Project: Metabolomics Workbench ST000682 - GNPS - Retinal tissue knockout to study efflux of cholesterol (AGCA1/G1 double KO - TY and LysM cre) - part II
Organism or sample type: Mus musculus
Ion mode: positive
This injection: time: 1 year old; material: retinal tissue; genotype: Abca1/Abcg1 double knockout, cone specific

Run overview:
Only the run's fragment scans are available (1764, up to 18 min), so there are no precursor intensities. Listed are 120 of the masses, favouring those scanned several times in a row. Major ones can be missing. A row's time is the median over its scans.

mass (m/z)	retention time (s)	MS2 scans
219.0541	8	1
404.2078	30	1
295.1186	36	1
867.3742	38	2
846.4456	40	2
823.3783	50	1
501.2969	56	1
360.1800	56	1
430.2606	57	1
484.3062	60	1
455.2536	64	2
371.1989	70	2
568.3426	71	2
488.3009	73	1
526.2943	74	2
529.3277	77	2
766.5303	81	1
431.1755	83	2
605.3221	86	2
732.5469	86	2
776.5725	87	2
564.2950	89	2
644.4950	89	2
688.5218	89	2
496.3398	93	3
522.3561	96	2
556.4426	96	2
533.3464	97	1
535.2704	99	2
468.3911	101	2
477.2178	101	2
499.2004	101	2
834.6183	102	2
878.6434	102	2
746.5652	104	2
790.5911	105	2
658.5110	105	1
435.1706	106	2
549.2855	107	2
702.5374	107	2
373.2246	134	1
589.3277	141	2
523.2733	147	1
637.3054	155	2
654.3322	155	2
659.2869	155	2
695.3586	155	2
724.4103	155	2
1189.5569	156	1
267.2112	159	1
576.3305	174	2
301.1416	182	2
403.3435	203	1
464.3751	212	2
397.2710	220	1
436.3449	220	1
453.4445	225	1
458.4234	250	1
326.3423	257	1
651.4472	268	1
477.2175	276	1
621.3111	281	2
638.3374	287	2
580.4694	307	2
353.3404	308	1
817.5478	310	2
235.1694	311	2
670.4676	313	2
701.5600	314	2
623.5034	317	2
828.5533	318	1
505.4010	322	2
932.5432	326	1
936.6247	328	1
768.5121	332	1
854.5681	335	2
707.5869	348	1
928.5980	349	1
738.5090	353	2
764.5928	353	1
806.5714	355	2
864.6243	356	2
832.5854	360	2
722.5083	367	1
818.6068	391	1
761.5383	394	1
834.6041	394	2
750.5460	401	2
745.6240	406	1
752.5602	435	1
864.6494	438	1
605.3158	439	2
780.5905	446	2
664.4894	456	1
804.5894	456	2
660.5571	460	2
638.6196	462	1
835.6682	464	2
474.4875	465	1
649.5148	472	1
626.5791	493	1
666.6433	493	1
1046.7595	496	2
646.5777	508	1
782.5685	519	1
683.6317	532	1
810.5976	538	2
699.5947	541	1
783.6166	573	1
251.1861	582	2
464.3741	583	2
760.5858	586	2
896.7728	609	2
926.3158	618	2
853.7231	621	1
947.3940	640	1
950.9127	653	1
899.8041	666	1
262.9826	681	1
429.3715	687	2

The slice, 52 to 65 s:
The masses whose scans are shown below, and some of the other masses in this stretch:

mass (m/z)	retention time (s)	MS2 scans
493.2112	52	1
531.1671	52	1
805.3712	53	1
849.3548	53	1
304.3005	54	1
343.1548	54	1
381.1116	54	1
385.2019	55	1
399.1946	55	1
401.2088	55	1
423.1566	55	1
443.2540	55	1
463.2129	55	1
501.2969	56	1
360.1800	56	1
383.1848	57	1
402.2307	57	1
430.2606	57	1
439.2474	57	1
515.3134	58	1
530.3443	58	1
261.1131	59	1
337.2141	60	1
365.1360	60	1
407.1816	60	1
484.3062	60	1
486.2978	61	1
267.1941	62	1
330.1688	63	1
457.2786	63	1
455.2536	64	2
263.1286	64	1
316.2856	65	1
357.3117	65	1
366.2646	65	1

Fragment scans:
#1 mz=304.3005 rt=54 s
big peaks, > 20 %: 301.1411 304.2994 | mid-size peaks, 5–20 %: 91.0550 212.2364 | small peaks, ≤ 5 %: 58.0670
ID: Best ion formula, uncertain: C21H38N+.

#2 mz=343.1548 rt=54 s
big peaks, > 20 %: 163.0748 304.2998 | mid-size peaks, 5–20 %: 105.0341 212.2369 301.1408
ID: Best ion formula, uncertain: C20H23O5+. Much of the strong signal is not assigned to this ion.

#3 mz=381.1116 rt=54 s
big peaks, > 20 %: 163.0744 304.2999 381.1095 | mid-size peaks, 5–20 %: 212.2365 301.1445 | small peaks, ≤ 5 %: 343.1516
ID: Best ion formula, uncertain: C20H22KO5+. This ion alone may not settle the call.

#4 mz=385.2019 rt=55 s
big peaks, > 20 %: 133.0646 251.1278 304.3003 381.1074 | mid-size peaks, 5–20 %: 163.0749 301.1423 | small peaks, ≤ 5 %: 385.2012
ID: Best ion formula, uncertain: C23H29O5+. Confidence 0.57.

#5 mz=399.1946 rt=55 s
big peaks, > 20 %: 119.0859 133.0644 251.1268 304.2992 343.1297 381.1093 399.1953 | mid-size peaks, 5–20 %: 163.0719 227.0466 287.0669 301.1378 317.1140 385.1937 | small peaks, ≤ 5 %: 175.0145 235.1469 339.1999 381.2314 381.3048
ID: Mass differences fit C4H8 to 343.1297. Small ions: 119.0859 C9H11+. No formula scored well. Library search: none.

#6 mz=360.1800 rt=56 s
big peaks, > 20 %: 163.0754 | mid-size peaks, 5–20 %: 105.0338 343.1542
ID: Mass differences fit NH3 to 343.1542. Tentatively Di(propylene glycol) dibenzoate, CC(COCC(C)OC(=O)c1ccccc1)OC(=O)c1ccccc1 or a related isomer (C20H22O5, [M+NH4]+). Confidence 0.64.
Candidates for C20H22O5 [M+NH4]+, with the chance of each: Di(propylene glycol) dibenzoate, CC(COCC(C)OC(=O)c1ccccc1)OC(=O)c1ccccc1 0.29; 2-(2-benzoyloxypropoxy)propyl benzoate, CC(COC(=O)c1ccccc1)OCC(C)OC(=O)c1ccccc1 0.10; 2-(1-benzoyloxypropan-2-yloxy)propyl benzoate, CC(COC(=O)c1ccccc1)OC(C)COC(=O)c1ccccc1 0.08; 3-(3-benzoyloxypropoxy)propyl benzoate, O=C(OCCCOCCCOC(=O)c1ccccc1)c1ccccc1 0.07; not listed 0.46

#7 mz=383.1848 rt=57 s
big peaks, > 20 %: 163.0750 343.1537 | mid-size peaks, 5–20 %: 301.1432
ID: Best ion formula, uncertain: C23H27O5+. A better scan would help confirm this. Confidence 0.71.

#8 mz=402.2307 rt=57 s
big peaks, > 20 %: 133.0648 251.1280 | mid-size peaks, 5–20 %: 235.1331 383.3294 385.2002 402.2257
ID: Tentative formulas, best first: C23H32NO5+, score 0.43. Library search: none.

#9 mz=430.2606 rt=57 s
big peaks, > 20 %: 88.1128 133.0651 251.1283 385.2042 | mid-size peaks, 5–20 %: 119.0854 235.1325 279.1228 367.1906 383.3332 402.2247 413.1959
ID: Small ions: 119.0854 C9H11+, 88.1128 C5H14N+. No formula scored well. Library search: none.

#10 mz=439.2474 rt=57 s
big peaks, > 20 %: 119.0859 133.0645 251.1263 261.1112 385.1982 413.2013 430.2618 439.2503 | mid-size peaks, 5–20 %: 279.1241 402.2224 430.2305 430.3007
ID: Small ions: 119.0859 C9H11+. Tentative formulas, best first: C25H36NaO5+, score 0.20. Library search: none.

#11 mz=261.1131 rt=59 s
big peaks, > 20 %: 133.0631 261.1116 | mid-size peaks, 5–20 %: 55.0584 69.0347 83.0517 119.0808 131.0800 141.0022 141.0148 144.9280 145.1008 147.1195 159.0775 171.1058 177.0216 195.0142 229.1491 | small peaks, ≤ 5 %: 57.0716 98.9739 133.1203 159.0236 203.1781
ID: Small ions: 145.1008 C11H13+. No formula scored well. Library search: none.

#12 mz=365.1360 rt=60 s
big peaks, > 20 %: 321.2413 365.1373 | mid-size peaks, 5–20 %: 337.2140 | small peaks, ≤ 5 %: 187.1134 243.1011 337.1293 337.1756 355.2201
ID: Appears at about the same time as scan 6, and the two masses fit one molecule, C20H22O5, as [M+NH4]+ there and [M+Na]+ here. The ion is then C20H22NaO5+.

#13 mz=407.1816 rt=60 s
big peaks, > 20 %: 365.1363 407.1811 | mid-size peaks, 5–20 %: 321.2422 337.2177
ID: Best ion formula, uncertain: C23H28NaO5+. This ion alone may not settle the call. Confidence 0.63.

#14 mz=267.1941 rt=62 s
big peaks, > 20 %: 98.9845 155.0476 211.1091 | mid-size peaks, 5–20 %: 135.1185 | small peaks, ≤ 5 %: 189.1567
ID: Best ion formula, uncertain: C16H27O3+. This spectrum alone may not be enough to confirm it. Much of the strong signal is not assigned to this ion.

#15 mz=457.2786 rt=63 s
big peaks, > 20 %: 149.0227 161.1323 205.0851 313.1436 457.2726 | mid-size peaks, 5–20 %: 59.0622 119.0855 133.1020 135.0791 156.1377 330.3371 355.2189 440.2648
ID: Small ions: 161.1323 C12H17+, 133.1020 C10H13+, 119.0855 C9H11+. No formula scored well. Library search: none.

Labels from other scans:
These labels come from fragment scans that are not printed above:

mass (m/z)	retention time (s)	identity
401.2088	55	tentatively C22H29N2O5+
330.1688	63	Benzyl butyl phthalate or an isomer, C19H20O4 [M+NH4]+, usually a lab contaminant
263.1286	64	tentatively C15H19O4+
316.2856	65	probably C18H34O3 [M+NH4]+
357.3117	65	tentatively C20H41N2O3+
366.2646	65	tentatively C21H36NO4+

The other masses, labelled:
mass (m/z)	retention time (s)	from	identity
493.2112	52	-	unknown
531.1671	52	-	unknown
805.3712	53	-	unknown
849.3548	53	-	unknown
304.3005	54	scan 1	tentatively C21H38N+
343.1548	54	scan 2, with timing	probably [M+H]+ of the molecule that gives 360.1800 (tentatively Di(propylene glycol) dibenzoate or an isomer), usually a lab contaminant
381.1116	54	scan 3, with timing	probably [M+K]+ of the molecule that gives 360.1800 (tentatively Di(propylene glycol) dibenzoate or an isomer), usually a lab contaminant
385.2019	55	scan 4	tentatively C23H29O5+
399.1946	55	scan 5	unknown
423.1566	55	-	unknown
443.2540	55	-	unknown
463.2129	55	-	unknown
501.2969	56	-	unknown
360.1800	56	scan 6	tentatively Di(propylene glycol) dibenzoate or an isomer, C20H22O5 [M+NH4]+, usually a lab contaminant
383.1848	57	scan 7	tentatively C23H27O5+
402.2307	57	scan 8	unknown
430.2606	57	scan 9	unknown
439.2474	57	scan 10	unknown
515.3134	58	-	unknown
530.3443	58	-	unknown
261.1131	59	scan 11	unknown
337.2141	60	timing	probably [M+K]+ of the molecule that gives 316.2856 (C18H34O3)
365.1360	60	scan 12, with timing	probably [M+Na]+ of the molecule that gives 360.1800 (tentatively Di(propylene glycol) dibenzoate or an isomer), usually a lab contaminant
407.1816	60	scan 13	tentatively C23H28NaO5+
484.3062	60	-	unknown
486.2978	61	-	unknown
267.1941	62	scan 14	tentatively C16H27O3+ (the spectrum may be mixed)
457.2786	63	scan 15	unknown
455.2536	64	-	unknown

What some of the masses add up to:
- At 56 s, 4 masses probably come from one molecule, tentatively Di(propylene glycol) dibenzoate or an isomer (C20H22O5), usually a lab contaminant: 360.1800 [M+NH4]+, 343.1548 [M+H]+, 365.1360 [M+Na]+ and 381.1116 [M+K]+.
- At 65 s, 2 masses probably come from one molecule, C18H34O3: 316.2856 [M+NH4]+ and 337.2141 [M+K]+.